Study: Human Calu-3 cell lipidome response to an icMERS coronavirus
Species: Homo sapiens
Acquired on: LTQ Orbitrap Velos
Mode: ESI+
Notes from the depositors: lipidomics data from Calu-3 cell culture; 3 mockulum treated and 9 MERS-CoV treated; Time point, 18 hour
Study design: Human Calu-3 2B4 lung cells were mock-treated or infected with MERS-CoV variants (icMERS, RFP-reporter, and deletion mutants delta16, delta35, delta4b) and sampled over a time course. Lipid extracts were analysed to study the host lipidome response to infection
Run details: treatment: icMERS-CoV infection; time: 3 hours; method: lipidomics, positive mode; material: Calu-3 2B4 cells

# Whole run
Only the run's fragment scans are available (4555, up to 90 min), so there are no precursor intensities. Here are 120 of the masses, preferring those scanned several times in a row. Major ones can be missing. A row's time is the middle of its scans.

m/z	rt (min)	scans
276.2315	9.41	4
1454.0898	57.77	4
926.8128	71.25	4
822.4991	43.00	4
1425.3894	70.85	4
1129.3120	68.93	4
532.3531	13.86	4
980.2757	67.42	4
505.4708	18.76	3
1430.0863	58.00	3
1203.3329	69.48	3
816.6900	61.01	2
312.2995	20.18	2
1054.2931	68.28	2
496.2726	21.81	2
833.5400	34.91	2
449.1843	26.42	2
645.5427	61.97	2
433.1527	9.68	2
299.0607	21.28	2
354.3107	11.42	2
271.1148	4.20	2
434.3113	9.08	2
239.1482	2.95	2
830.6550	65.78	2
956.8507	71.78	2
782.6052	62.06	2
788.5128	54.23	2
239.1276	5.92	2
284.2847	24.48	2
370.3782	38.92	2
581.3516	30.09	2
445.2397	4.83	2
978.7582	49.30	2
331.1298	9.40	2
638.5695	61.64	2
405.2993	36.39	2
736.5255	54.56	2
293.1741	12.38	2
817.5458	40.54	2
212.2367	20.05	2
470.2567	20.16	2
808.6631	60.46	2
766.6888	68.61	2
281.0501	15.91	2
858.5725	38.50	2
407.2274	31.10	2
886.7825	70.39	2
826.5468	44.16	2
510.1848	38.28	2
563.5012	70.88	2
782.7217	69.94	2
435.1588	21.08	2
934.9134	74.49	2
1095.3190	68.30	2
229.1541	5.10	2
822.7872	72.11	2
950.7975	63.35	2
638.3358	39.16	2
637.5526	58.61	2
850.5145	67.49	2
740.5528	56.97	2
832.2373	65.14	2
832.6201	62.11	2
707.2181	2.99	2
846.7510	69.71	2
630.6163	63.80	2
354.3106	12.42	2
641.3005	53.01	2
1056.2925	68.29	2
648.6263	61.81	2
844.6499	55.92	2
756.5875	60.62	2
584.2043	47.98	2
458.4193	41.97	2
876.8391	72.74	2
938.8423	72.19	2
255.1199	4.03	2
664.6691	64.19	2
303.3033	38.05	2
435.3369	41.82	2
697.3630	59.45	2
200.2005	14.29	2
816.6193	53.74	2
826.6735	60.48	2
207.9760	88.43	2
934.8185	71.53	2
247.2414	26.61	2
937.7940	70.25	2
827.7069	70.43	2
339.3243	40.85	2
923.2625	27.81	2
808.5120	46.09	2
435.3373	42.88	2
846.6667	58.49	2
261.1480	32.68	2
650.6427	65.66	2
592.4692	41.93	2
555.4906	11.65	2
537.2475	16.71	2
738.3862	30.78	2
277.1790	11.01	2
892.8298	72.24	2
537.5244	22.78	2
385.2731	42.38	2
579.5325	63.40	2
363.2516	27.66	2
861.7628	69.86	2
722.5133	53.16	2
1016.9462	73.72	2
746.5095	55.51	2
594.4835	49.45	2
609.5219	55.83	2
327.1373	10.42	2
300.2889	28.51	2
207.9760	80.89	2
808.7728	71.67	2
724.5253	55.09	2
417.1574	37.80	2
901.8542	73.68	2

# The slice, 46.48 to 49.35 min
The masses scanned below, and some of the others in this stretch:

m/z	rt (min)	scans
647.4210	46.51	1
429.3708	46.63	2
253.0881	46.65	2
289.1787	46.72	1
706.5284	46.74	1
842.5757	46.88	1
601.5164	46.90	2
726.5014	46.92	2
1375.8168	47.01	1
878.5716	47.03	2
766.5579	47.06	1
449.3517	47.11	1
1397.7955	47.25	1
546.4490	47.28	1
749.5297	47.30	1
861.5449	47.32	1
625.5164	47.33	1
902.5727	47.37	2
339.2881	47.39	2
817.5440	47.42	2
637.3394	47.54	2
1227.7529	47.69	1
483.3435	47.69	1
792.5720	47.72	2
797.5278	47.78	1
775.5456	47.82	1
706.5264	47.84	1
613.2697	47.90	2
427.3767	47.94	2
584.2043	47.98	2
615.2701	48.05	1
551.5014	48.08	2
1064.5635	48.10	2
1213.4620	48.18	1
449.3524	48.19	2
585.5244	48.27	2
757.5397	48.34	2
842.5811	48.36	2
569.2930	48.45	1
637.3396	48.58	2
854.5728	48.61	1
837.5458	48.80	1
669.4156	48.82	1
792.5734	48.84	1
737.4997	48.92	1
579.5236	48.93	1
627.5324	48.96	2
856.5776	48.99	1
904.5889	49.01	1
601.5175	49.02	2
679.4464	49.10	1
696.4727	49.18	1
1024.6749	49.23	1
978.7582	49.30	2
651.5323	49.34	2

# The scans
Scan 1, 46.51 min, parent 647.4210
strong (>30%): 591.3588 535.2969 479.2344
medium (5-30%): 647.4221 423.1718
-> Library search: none. Formula candidates: C41H60O4P+ 0.25.

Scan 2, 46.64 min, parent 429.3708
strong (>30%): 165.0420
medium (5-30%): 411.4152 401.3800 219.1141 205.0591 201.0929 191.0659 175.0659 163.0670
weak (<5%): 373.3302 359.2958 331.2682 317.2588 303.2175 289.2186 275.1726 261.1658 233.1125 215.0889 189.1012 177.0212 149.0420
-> Composition C29H49O2+; not identified further. This scan alone may not settle the call. Some main peaks are unassigned, so the spectrum may be mixed.

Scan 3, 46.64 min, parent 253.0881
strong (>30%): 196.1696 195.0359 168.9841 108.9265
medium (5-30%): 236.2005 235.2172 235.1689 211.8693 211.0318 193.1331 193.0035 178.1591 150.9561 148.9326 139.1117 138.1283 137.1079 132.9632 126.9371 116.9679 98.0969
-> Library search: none. No formula scored well. Low-mass fragments fit 139.1117 C9H15O+.

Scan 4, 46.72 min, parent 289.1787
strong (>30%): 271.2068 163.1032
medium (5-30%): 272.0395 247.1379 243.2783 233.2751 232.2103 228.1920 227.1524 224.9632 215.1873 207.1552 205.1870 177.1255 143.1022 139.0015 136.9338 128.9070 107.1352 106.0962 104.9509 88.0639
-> Ion formula probably C18H25O3+. This scan alone may not settle the call. Some main peaks are unassigned, so the spectrum may be mixed.

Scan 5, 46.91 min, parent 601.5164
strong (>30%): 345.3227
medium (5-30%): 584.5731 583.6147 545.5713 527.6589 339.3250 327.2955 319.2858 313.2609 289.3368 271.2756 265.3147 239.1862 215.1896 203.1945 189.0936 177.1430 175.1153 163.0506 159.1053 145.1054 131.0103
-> Ion formula probably C39H69O4+.

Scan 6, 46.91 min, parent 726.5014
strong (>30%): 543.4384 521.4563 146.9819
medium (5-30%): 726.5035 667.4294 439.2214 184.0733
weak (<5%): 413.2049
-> Ion C38H74NNaO8P+, likely [M+Na]+ of C38H74NO8P; structure open. Class: Glycerophospholipids.
Fragment ions: m/z 146.9819 C2H5NaO4P+; m/z 439.2214 C21H37NaO6P+; m/z 543.4384 C33H60NaO4+; m/z 667.4294 C35H65NaO8P+ (C3H9N lost); m/z 726.5035 C38H74NNaO8P+ (precursor)

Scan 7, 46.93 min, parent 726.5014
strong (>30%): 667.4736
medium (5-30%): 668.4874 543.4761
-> Ion formula probably C38H74NNaO8P+. This scan alone may not settle the call.

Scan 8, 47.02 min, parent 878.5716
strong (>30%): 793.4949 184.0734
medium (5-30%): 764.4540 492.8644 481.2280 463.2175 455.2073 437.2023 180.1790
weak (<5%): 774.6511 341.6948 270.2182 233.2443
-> Ion formula probably C45H85NO13P+. Another ion of the same compound would help confirm this.

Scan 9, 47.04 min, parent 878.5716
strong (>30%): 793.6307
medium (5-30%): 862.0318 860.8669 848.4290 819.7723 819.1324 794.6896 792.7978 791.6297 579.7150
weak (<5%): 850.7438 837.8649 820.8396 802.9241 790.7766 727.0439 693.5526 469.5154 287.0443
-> Ion formula probably C45H85NO13P+. Another ion of the same compound would help confirm this. Some main peaks are unassigned, so the spectrum may be mixed.

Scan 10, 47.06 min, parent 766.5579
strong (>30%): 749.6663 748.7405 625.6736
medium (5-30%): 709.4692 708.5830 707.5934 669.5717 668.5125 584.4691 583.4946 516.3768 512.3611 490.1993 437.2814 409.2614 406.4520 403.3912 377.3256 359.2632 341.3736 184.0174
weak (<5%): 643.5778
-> Ion formula probably C40H81NO10P+. This scan alone may not settle the call. Some main peaks are unassigned, so the spectrum may be mixed.

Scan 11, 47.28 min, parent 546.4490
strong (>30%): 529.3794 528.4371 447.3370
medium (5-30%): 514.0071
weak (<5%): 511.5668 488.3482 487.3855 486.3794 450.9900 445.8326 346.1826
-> Ion formula probably C34H60NO4+. This scan alone may not settle the call.

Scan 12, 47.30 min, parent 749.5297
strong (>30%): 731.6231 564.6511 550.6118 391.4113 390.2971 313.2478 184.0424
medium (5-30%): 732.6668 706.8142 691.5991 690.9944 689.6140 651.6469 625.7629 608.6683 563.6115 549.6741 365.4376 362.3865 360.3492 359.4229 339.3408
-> Ion formula probably C40H78O10P+. This scan alone may not settle the call. Some main peaks are unassigned, so the spectrum may be mixed.

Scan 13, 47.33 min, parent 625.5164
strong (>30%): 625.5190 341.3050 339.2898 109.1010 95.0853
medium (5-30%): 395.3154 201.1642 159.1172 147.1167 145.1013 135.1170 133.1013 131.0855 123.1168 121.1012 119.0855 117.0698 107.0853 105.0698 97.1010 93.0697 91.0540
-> Ion formula probably C41H69O4+.
Fragment ions: m/z 91.0540 C7H7+; m/z 93.0697 C7H9+; m/z 95.0853 C7H11+; m/z 97.1010 C7H13+; m/z 105.0698 C8H9+; m/z 107.0853 C8H11+; m/z 109.1010 C8H13+; m/z 117.0698 C9H9+; m/z 119.0855 C9H11+; m/z 121.1012 C9H13+; m/z 123.1168 C9H15+; m/z 131.0855 C10H11+; m/z 133.1013 C10H13+; m/z 135.1170 C10H15+; m/z 145.1013 C11H13+; m/z 147.1167 C11H15+; m/z 159.1172 C12H15+; m/z 201.1642 C15H21+; m/z 339.2898 C21H39O3+; m/z 341.3050 C21H41O3+; m/z 395.3154 C24H43O4+; m/z 625.5190 C41H69O4+ (precursor)

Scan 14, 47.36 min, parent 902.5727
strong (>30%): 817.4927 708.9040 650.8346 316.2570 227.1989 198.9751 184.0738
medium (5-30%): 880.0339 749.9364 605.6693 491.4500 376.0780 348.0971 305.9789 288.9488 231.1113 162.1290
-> Ion formula probably C47H85NO13P+.

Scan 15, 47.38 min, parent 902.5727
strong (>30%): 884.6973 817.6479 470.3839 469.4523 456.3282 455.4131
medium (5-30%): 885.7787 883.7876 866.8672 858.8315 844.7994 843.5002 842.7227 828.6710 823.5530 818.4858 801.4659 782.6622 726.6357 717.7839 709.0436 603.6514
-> Ion formula probably C47H85NO13P+.
Fragment ions: m/z 455.4131 C31H53NO+•; m/z 456.3282 C32H42NO+; m/z 470.3839 C27H52NO5+; m/z 843.5002 C44H76O13P+ (C3H9N lost)

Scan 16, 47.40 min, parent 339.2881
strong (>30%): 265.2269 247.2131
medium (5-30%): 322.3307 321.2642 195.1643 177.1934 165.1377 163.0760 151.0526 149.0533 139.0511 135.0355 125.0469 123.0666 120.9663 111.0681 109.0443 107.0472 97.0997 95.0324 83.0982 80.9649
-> Composition C21H39O3+; not identified further. This scan alone may not settle the call. Some main peaks are unassigned, so the spectrum may be mixed.

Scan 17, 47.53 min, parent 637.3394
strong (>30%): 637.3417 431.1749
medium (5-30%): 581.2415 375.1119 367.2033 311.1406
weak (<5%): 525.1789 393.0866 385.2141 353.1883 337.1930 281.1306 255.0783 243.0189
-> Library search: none. Formula candidates: C34H55O7P2+ 0.41.

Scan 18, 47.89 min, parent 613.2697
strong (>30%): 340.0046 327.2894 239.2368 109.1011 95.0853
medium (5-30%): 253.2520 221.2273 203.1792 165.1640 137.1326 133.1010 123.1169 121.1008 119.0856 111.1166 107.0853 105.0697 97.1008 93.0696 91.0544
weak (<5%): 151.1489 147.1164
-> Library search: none. Formula candidates: C27H41N4O12+ 0.10. Low-mass fragments fit 165.1640 C12H21+, 137.1326 C10H17+, 133.1010 C10H13+, 123.1169 C9H15+, 121.1008 C9H13+, 119.0856 C9H11+, 111.1166 C8H15+, 109.1011 C8H13+, 107.0853 C8H11+, 105.0697 C8H9+, 97.1008 C7H13+, 95.0853 C7H11+, 93.0696 C7H9+, 91.0544 C7H7+.

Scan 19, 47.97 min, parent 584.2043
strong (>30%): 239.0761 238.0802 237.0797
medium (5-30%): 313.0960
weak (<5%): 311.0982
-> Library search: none. Formula candidates: C29H34N3O8S+ 0.16.

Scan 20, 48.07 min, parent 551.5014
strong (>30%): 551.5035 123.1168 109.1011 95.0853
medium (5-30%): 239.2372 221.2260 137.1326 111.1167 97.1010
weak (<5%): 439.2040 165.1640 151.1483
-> Composition C35H67O4+; not identified further. Class: Glycerolipids.
Fragment ions: m/z 95.0853 C7H11+; m/z 97.1010 C7H13+; m/z 109.1011 C8H13+; m/z 111.1167 C8H15+; m/z 123.1168 C9H15+; m/z 137.1326 C10H17+; m/z 151.1483 C11H19+; m/z 221.2260 C16H29+; m/z 239.2372 C16H31O+; m/z 551.5035 C35H67O4+ (precursor)

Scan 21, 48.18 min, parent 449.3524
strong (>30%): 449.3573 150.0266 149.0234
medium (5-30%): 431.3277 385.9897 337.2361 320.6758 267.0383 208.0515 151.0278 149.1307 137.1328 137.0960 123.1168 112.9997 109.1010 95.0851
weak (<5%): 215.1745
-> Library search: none. No formula scored well. Low-mass fragments fit 137.1328 C10H17+, 137.0960 C9H13O+, 123.1168 C9H15+, 109.1010 C8H13+, 95.0851 C7H11+.

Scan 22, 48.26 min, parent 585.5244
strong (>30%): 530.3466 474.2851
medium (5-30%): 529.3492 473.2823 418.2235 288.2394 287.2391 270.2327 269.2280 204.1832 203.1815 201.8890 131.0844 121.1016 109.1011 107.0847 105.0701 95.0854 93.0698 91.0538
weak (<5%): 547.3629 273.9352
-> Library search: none. No formula scored well. Low-mass fragments fit 121.1016 C9H13+, 109.1011 C8H13+, 105.0701 C8H9+, 95.0854 C7H11+, 93.0698 C7H9+, 91.0538 C7H7+.

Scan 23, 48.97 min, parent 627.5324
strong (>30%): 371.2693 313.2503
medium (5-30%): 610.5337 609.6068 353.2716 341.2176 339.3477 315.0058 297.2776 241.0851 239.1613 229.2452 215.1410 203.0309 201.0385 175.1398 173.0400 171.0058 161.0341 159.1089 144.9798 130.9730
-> Composition C41H71O4+; not identified further. This scan alone may not settle the call.

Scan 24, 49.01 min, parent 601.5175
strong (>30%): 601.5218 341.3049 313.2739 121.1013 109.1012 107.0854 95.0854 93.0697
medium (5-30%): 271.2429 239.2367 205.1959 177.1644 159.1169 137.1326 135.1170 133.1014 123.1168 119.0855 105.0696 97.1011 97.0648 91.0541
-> Ion formula probably C39H69O4+.
Fragment ions: m/z 91.0541 C7H7+; m/z 93.0697 C7H9+; m/z 95.0854 C7H11+; m/z 97.0648 C6H9O+; m/z 97.1011 C7H13+; m/z 105.0696 C8H9+; m/z 107.0854 C8H11+; m/z 109.1012 C8H13+; m/z 119.0855 C9H11+; m/z 121.1013 C9H13+; m/z 123.1168 C9H15+; m/z 133.1014 C10H13+; m/z 135.1170 C10H15+; m/z 137.1326 C10H17+; m/z 159.1169 C12H15+; m/z 177.1644 C13H21+; m/z 205.1959 C15H25+; m/z 239.2367 C16H31O+; m/z 271.2429 C20H31+; m/z 313.2739 C19H37O3+; m/z 341.3049 C21H41O3+; m/z 601.5218 C39H69O4+ (precursor)

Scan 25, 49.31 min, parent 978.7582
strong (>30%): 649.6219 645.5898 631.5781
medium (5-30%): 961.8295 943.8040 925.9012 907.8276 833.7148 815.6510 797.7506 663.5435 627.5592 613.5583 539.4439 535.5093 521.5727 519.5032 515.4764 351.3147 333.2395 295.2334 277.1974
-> Ion formula probably C57H104NO11+. This scan alone may not settle the call.

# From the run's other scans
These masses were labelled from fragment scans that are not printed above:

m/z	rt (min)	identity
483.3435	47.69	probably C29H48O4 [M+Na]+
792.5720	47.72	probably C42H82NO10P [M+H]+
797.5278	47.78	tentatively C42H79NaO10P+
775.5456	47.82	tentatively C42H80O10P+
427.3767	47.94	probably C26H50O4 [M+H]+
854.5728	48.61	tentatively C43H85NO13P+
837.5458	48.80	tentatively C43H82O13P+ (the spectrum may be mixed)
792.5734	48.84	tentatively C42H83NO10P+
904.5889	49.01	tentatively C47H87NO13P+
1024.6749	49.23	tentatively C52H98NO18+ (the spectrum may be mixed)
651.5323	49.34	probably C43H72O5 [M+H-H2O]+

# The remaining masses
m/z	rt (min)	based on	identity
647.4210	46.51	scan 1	unassigned
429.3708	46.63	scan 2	probably C29H49O2+ (the spectrum may be mixed)
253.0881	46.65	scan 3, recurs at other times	unassigned (perhaps background, or a peak's tail)
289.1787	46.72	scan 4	tentatively C18H25O3+ (the spectrum may be mixed)
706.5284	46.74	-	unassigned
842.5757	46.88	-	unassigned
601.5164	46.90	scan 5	tentatively C39H69O4+
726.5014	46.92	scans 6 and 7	probably C38H74NO8P [M+Na]+
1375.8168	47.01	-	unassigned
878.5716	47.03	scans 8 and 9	tentatively C45H85NO13P+
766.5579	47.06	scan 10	tentatively C40H81NO10P+ (the spectrum may be mixed)
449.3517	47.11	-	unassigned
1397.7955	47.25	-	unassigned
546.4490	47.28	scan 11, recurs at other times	tentatively C34H60NO4+ (perhaps background, or a peak's tail)
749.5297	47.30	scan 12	tentatively C40H78O10P+ (the spectrum may be mixed)
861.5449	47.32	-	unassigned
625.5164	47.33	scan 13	tentatively C41H69O4+
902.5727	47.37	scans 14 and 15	tentatively C47H85NO13P+
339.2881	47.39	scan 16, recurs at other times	probably C21H39O3+ (the spectrum may be mixed) (perhaps background, or a peak's tail)
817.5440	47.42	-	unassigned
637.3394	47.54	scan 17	unassigned
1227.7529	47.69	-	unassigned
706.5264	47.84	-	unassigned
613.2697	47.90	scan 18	unassigned
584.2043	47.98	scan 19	unassigned
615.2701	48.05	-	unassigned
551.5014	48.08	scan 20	C35H67O4+
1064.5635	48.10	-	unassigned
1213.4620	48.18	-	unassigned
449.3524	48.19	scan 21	unassigned
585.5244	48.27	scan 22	unassigned
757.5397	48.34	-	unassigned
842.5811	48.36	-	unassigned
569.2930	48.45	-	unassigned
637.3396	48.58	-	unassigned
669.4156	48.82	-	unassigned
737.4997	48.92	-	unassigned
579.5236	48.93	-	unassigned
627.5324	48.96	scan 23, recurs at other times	probably C41H71O4+ (perhaps background, or a peak's tail)
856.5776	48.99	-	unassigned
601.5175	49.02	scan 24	tentatively C39H69O4+
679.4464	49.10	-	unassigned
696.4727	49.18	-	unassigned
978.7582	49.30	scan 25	tentatively C57H104NO11+